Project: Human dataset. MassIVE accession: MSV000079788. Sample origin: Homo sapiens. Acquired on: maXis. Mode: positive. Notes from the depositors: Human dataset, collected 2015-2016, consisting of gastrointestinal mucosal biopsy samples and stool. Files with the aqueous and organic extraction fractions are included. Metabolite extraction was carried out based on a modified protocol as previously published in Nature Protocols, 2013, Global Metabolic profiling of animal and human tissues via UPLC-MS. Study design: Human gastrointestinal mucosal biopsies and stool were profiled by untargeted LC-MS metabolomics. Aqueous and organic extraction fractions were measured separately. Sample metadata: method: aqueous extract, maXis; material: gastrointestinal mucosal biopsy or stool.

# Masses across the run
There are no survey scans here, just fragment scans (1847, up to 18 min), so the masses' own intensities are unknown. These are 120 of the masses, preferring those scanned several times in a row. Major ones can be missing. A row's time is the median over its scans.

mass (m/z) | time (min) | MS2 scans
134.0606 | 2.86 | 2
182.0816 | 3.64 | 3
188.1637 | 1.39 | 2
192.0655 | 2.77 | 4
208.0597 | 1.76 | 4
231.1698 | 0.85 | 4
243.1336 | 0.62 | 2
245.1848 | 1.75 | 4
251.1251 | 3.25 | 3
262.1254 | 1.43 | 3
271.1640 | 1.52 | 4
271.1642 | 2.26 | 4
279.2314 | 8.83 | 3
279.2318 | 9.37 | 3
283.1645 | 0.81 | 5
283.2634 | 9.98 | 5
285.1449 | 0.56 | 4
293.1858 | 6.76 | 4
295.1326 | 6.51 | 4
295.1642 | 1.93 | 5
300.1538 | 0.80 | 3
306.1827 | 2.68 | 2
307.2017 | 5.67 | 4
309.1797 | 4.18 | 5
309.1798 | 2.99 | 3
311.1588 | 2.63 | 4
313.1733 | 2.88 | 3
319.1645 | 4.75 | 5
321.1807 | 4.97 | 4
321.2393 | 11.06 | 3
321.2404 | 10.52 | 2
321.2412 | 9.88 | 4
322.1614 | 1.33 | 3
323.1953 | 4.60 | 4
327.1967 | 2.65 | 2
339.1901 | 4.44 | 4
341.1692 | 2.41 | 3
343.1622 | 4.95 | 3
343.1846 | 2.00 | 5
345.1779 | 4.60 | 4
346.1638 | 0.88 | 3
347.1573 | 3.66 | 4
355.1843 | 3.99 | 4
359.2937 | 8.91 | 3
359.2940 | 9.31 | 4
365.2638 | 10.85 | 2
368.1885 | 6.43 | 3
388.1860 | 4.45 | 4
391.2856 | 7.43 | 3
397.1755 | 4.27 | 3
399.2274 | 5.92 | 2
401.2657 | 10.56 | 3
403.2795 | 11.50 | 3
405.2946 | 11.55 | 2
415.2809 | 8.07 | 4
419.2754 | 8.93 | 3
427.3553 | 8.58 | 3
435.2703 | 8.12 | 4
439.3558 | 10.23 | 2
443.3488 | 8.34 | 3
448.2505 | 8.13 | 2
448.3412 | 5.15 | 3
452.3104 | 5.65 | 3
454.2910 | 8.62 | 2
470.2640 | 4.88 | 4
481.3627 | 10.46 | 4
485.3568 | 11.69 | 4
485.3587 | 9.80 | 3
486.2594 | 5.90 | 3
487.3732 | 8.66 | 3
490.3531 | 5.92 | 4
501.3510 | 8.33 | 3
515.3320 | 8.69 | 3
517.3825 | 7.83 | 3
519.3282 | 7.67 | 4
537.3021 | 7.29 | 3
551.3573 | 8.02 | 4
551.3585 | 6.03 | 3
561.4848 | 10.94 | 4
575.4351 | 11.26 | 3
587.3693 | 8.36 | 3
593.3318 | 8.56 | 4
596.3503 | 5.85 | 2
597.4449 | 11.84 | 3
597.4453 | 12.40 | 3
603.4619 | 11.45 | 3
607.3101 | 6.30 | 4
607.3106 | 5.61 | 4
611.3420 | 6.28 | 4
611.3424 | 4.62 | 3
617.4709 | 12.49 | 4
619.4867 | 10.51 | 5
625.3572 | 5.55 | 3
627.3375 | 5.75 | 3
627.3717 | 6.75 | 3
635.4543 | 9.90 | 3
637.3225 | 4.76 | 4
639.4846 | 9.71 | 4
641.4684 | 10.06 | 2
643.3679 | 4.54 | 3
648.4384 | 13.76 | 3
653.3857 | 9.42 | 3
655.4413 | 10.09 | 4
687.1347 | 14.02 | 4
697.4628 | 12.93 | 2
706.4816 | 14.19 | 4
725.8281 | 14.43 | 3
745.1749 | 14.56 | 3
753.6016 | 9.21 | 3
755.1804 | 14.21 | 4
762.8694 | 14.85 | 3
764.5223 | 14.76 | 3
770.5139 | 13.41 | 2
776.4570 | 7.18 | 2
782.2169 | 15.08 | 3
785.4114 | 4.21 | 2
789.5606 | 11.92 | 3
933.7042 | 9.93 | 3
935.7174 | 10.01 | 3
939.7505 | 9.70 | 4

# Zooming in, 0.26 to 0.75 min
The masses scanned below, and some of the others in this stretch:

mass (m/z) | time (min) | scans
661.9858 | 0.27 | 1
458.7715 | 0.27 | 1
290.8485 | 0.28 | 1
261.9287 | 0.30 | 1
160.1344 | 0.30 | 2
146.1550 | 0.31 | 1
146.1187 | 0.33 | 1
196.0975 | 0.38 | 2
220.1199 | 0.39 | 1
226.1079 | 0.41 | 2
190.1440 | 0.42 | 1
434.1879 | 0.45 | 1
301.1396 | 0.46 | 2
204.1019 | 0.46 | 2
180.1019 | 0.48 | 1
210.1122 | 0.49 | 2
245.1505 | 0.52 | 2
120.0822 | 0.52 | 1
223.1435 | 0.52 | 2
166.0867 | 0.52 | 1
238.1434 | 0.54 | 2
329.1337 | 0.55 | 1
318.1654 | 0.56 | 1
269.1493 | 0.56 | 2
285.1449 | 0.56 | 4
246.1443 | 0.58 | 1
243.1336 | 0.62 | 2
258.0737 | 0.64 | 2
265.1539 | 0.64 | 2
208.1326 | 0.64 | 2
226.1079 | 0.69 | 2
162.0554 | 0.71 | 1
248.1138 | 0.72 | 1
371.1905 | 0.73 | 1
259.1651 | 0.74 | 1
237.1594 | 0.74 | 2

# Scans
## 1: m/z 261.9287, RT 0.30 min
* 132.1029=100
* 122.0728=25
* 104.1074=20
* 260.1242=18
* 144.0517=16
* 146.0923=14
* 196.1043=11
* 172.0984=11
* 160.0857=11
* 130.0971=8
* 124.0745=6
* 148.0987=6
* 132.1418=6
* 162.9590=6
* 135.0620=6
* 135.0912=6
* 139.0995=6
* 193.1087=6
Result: No annotation.

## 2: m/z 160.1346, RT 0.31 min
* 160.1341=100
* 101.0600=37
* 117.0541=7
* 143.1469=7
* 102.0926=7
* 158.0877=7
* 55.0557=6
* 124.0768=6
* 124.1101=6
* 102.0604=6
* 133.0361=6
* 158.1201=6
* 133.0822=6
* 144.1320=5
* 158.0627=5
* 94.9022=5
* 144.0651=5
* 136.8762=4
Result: Small ions: 102.0926 C5H12NO+.

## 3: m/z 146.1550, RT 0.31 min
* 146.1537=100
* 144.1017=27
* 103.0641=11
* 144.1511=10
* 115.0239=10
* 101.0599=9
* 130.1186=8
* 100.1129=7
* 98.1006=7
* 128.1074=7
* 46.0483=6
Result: Precursor loses C2H6O to 100.1129. Small ions: 100.1129 C6H14N+.

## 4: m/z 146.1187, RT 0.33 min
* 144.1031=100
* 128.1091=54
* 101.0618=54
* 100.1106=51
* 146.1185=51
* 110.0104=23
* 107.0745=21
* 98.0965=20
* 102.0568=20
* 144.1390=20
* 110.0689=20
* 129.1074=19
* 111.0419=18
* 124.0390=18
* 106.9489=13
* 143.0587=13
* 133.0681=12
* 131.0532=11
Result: Precursor loses H2O to 128.1091, C2H7N to 101.0618. Small ions: 144.1031 C7H14NO2+, 98.0965 C6H12N+.

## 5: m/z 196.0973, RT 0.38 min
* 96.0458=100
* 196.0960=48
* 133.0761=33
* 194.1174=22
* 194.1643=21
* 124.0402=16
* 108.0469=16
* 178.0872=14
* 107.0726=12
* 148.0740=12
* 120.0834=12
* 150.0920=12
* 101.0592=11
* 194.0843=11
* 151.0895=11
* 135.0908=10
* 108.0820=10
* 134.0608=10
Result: Ion formula C10H14NO3+; adduct and structure open. A better scan would help confirm this.

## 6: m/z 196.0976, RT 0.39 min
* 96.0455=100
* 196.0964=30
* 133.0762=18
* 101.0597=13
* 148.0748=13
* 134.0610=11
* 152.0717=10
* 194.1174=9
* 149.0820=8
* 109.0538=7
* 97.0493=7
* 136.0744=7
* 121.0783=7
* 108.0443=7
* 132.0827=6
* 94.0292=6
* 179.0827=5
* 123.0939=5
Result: Likely formula C10H13NO3 ([M+H]+, ion C10H14NO3+). A better scan would help confirm this.
Fragment ions:
196.0964 precursor
152.0717 C8H10NO2+
148.0748 C9H10NO+
134.0610 C8H8NO+
108.0443 C6H6NO+
101.0597 C5H9O2+
96.0455 C5H6NO+
94.0292 C5H4NO+

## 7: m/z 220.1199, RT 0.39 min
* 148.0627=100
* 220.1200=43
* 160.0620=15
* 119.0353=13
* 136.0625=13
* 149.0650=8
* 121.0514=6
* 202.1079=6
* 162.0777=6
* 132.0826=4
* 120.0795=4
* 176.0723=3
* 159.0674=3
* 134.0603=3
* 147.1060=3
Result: [M+H]+ of C10H13N5O; best candidate, uncertain: Zeatin, CC(=CCNc1nc[nH]c2ncnc1-2)CO. Class: Imidazopyrimidines.
Candidates for C10H13N5O [M+H]+, with the chance of each:
Zeatin, CC(=CCNc1nc[nH]c2ncnc1-2)CO, p=0.56
3-ethyl-1-(7H-purin-6-yl)azetidin-3-ol, CCC1(O)CN(c2ncnc3nc[nH]c23)C1, p=0.09
none of these, p=0.35
Fragment ions:
220.1200 precursor
202.1079 C10H12N5+
162.0777 C7H8N5+
160.0620 C7H6N5+
148.0627 C6H6N5+
136.0625 C5H6N5+
121.0514 C5H5N4+
119.0353 C5H3N4+

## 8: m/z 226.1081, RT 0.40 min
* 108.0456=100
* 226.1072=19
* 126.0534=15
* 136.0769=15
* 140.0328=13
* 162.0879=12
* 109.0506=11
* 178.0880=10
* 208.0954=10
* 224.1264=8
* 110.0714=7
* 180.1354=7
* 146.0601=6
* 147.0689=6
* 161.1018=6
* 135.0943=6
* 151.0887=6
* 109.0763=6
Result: Best ion formula, uncertain: C11H16NO4+.
Fragment ions:
226.1072 precursor
208.0954 C11H14NO3+
146.0601 C9H8NO+
136.0769 C8H10NO+
108.0456 C6H6NO+

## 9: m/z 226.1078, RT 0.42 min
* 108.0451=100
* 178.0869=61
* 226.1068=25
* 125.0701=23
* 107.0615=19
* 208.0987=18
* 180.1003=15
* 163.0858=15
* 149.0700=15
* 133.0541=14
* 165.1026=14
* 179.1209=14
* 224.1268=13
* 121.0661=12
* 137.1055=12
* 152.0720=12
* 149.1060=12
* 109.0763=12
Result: Best ion formula, uncertain: C11H16NO4+.

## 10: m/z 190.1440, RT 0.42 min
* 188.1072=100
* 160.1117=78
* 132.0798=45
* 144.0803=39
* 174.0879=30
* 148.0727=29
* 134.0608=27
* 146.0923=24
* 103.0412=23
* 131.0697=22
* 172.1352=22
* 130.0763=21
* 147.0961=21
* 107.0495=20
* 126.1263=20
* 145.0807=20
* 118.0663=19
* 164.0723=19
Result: Best ion formula, uncertain: C9H20NO3+. A better scan would help confirm this. Much of the strong signal is not assigned to this ion.

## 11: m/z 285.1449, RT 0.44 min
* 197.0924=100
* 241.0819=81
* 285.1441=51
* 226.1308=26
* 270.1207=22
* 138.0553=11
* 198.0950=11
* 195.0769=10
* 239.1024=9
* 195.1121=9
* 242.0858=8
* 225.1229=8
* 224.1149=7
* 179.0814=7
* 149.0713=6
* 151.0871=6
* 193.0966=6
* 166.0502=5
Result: Level 3: C13H20N2O5 | [M+H]+ | Palythene or isomer | OC(=O)CN=C1CC(O)(CO)CC(NC=CC)=C1OC Ambiguous: CCC=NC1=C(OC)C(=NCC(=O)O)CC(O)(CO)C1 fits too.
Fragment ions:
285.1441 precursor
270.1207 C12H18N2O5+•
241.0819 C10H13N2O5+
239.1024 C11H15N2O4+
226.1308 C11H18N2O3+•
197.0924 C9H13N2O3+
195.1121 C10H15N2O2+
179.0814 C9H11N2O2+
138.0553 C7H8NO2+

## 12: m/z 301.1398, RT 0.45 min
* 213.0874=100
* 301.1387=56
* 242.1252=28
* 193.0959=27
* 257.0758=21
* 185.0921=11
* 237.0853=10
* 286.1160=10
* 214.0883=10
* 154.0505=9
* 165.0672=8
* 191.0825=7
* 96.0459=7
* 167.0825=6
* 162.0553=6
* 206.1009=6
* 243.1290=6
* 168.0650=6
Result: Likely formula C13H20N2O6 ([M+H]+, ion C13H21N2O6+). Class: Carboxylic acids and derivatives.
Candidates for C13H20N2O6 [M+H]+, with the chance of each:
COC1=C(NC=CCO)CC(O)(CO)CC1=NCC(=O)O (in silico), p=0.08
CC=CNC1=C(OC)C(=NCC(=O)O)C(O)C(O)(CO)C1 (in silico), p=0.03
none of these, p=0.89
Fragment ions:
301.1387 precursor
257.0758 C10H13N2O6+
242.1252 C11H18N2O4+•
237.0853 C11H13N2O4+
213.0874 C9H13N2O4+
206.1009 C8H16NO5+
193.0959 C10H13N2O2+
191.0825 C10H11N2O2+
185.0921 C8H13N2O3+
168.0650 C8H10NO3+
167.0825 C8H11N2O2+
165.0672 C8H9N2O2+
162.0553 C9H8NO2+
154.0505 C7H8NO3+

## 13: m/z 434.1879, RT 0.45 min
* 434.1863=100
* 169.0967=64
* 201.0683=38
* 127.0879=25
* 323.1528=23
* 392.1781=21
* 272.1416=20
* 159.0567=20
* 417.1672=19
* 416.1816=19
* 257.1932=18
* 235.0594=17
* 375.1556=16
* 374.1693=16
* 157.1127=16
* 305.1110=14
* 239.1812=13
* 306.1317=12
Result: Likely formula C17H31N5O4S2 ([M+H]+, ion C17H32N5O4S2+). A better scan would help confirm this.
Fragment ions:
434.1863 precursor
416.1816 C17H30N5O3S2+
392.1781 C15H30N5O3S2+
374.1693 C15H28N5O2S2+
323.1528 C15H23N4O2S+
306.1317 C12H24N3O2S2+
305.1110 C11H21N4O2S2+
201.0683 C8H13N2O2S+
169.0967 C8H13N2O2+
127.0879 C6H11N2O+

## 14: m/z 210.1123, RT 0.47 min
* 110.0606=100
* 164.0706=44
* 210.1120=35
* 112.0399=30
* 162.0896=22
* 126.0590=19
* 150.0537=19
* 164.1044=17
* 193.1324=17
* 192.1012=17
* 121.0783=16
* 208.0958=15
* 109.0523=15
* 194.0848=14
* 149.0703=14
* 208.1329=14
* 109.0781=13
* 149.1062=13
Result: Likely formula C11H15NO3 ([M+H]+, ion C11H16NO3+).

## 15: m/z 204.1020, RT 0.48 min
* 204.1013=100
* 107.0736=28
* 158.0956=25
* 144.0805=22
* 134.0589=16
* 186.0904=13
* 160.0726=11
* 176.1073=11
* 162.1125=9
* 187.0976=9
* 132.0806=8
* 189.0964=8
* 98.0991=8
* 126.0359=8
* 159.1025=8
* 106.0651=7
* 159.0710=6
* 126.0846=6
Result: Ion formula C12H14NO2+; adduct and structure open.

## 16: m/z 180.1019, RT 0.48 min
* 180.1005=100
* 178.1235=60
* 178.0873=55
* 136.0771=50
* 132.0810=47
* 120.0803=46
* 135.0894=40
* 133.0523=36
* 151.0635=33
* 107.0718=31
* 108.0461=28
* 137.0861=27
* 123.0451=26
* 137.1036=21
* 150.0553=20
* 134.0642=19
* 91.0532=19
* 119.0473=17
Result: Likely formula C10H13NO2 ([M+H]+, ion C10H14NO2+).

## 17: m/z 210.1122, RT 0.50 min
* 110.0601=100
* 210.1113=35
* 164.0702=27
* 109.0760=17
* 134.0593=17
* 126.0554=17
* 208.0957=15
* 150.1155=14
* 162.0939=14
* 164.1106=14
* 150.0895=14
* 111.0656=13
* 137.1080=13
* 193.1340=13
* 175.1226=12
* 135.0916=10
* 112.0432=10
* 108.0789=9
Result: Likely formula C11H15NO3 ([M+H]+, ion C11H16NO3+).
Fragment ions:
210.1113 precursor
164.0702 C9H10NO2+
134.0593 C8H8NO+
126.0554 C6H8NO2+
110.0601 C6H8NO+

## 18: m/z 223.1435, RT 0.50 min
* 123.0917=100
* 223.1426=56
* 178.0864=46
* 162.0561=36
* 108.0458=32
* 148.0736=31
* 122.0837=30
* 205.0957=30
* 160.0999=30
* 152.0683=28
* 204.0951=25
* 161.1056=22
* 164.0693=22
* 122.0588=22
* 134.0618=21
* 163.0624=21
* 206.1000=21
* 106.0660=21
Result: Best ion formula, uncertain: C12H19N2O2+. A better scan would help confirm this.

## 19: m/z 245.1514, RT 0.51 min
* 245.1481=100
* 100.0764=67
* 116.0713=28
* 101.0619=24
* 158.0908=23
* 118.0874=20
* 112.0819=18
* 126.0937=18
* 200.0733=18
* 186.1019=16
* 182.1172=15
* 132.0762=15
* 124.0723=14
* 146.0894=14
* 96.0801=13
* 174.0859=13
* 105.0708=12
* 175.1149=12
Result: Small ions: 118.0874 C5H12NO2+, 116.0713 C5H10NO2+, 105.0708 C8H9+, 100.0764 C5H10NO+.

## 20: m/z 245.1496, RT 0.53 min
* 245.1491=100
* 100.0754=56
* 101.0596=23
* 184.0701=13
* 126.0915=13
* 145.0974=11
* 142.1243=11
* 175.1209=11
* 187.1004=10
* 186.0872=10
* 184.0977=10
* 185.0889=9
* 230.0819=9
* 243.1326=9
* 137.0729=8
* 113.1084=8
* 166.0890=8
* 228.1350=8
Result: Formula candidates: C11H21N2O4+, score 0.25. Precursor loses C5H8O4 to 113.1084. Small ions: 113.1084 C6H13N2+.

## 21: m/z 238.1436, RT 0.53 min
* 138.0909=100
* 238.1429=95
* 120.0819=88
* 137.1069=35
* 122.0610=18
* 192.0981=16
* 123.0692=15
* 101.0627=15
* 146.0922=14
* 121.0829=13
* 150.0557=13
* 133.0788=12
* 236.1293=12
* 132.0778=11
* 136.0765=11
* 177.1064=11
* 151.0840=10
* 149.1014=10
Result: Likely formula C13H19NO3 ([M+H]+, ion C13H20NO3+).
Candidates, with the chance of each:
3-tigloyloxy-6-(2'-hydroxy)-tropane, CC=C(C)C(=O)OC1CC2C(O)C(O)C(C1)N2C as [M+H-H2O]+, p=0.14
7-Angelylretronecine, CC=C(C)C(=O)OC1CCN2CC=C(CO)C12 as [M+H]+, p=0.05
CC=C(C)C(=O)OCC1=CCN2CCC(O)C12 as [M+H]+, p=0.03
none of these, p=0.78
Fragment ions:
238.1429 precursor
150.0557 C8H8NO2+
138.0909 C8H12NO+
136.0765 C8H10NO+
122.0610 C7H8NO+
120.0819 C8H10N+

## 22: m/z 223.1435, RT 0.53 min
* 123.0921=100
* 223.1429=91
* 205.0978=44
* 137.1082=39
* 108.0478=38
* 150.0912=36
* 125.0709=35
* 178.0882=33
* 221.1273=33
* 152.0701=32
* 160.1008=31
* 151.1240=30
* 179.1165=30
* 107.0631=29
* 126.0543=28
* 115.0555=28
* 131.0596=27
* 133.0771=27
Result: Best ion formula, uncertain: C12H19N2O2+.

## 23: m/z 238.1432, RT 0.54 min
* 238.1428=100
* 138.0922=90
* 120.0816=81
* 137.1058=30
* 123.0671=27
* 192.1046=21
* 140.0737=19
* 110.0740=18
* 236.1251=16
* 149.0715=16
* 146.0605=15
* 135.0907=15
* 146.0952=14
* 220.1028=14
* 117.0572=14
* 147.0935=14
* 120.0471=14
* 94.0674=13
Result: Best ion formula, uncertain: C13H20NO3+.

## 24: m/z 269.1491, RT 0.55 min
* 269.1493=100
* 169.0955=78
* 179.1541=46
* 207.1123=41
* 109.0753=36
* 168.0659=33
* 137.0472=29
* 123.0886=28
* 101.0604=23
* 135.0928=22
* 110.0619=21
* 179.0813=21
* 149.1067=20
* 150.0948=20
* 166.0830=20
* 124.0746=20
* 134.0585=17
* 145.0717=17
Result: Likely formula C13H20N2O4 ([M+H]+, ion C13H21N2O4+). A better scan would help confirm this.
Fragment ions:
269.1493 precursor
207.1123 C11H15N2O2+
179.1541 C11H19N2+
179.0813 C9H11N2O2+
168.0659 C8H10NO3+
149.1067 C9H13N2+
137.0472 C7H7NO2+•
135.0928 C8H11N2+
124.0746 C7H10NO+
109.0753 C6H9N2+
101.0604 C5H9O2+

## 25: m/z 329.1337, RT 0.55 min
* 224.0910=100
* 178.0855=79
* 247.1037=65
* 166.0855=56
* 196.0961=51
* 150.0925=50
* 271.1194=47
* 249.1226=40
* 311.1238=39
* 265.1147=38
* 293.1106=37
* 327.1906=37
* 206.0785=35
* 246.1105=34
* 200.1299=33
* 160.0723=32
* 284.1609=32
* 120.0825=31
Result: Best ion formula, uncertain: C14H21N2O7+.
Candidates for C14H20N2O7 [M+H]+, with the chance of each:
O=C(O)CN(CC(=O)O)C1CCCCC1N1CC(=O)OC(=O)C1, p=0.07
CC(CCC(=O)O)C1CC(=O)N(CCC(=O)O)C(=O)N(C)C1=O, p=0.05
none of these, p=0.88
Fragment ions:
311.1238 C14H19N2O6+
271.1194 C13H19O6+
249.1226 C13H17N2O3+
224.0910 C11H14NO4+
200.1299 C13H16N2+•
196.0961 C10H14NO3+
178.0855 C10H12NO2+
166.0855 C9H12NO2+
150.0925 C9H12NO+

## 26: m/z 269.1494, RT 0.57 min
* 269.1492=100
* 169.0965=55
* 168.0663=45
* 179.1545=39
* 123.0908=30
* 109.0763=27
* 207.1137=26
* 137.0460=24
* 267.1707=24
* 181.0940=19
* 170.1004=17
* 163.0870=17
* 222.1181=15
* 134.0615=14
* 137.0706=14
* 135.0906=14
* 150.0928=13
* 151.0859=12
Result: Likely formula C13H20N2O4 ([M+H]+, ion C13H21N2O4+). A better scan would help confirm this.
Fragment ions:
269.1492 precursor
207.1137 C11H15N2O2+
179.1545 C11H19N2+
169.0965 C8H13N2O2+
168.0663 C8H10NO3+
163.0870 C9H11N2O+
151.0859 C8H11N2O+
137.0706 C7H9N2O+
137.0460 C7H7NO2+•
135.0906 C8H11N2+
123.0908 C7H11N2+
109.0763 C6H9N2+

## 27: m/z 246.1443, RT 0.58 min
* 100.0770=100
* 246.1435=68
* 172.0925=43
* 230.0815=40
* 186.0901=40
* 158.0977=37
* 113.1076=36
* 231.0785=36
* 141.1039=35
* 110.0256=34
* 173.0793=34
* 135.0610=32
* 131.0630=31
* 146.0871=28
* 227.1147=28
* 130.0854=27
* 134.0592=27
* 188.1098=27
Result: Small ions: 113.1076 C6H13N2+, 100.0770 C5H10NO+.

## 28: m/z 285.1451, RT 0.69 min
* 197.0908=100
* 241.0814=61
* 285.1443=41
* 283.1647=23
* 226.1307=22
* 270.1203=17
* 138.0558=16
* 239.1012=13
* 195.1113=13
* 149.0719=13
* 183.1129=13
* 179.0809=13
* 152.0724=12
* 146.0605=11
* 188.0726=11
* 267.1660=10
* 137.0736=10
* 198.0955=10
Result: Best ion formula, uncertain: C13H21N2O5+.
Candidates for C13H20N2O5 [M+H]+, with the chance of each:
Palythene, CC=CNC1=C(OC)C(=NCC(=O)O)CC(O)(CO)C1, p=0.14
none of these, p=0.86
Fragment ions:
285.1443 precursor
270.1203 C12H18N2O5+•
241.0814 C10H13N2O5+
239.1012 C11H15N2O4+
226.1307 C11H18N2O3+•
197.0908 C9H13N2O3+
183.1129 C9H15N2O2+
179.0809 C9H11N2O2+
149.0719 C8H9N2O+
146.0605 C9H8NO+
138.0558 C7H8NO2+

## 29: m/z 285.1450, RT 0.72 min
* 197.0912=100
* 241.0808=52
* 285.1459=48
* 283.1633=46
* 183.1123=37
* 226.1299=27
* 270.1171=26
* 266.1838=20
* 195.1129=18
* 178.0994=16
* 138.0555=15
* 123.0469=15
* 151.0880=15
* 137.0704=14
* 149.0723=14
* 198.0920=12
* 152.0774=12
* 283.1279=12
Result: Best ion formula, uncertain: C13H21N2O5+.
Fragment ions:
285.1459 precursor
241.0808 C10H13N2O5+
226.1299 C11H18N2O3+•
197.0912 C9H13N2O3+
195.1129 C10H15N2O2+
183.1123 C9H15N2O2+
178.0994 C11H14O2+•
138.0555 C7H8NO2+
137.0704 C7H9N2O+

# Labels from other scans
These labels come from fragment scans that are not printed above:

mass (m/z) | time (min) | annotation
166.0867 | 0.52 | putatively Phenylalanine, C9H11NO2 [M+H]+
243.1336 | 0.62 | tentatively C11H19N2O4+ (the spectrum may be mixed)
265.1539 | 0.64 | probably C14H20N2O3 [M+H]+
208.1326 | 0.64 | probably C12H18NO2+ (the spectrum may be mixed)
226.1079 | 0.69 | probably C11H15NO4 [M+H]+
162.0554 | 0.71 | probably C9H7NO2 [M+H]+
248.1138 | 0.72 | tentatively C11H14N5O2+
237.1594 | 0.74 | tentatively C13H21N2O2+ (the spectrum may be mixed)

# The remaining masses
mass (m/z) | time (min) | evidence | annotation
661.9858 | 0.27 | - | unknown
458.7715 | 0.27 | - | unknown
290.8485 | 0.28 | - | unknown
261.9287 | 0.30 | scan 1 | unknown
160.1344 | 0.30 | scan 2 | unknown
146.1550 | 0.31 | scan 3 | unknown
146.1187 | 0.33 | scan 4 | unknown
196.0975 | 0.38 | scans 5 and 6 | probably C10H13NO3 [M+H]+
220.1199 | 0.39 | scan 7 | tentatively Zeatin, C10H13N5O [M+H]+
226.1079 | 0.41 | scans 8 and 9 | tentatively C11H16NO4+
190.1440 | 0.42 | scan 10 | tentatively C9H20NO3+ (the spectrum may be mixed)
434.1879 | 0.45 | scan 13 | probably C17H31N5O4S2 [M+H]+
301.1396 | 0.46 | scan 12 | probably C13H20N2O6 [M+H]+
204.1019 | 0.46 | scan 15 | probably C12H14NO2+
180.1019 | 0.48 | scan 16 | probably C10H13NO2 [M+H]+
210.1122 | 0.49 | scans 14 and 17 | probably C11H15NO3 [M+H]+
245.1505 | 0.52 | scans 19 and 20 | unknown
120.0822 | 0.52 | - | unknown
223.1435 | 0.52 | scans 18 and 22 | tentatively C12H19N2O2+
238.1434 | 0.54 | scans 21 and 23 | probably C13H19NO3 [M+H]+
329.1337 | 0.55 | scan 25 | tentatively C14H21N2O7+
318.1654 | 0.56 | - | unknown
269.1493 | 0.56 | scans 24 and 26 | probably C13H20N2O4 [M+H]+
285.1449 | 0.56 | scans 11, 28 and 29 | tentatively Palythene or an isomer, C13H20N2O5 [M+H]+
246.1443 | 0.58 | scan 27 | unknown
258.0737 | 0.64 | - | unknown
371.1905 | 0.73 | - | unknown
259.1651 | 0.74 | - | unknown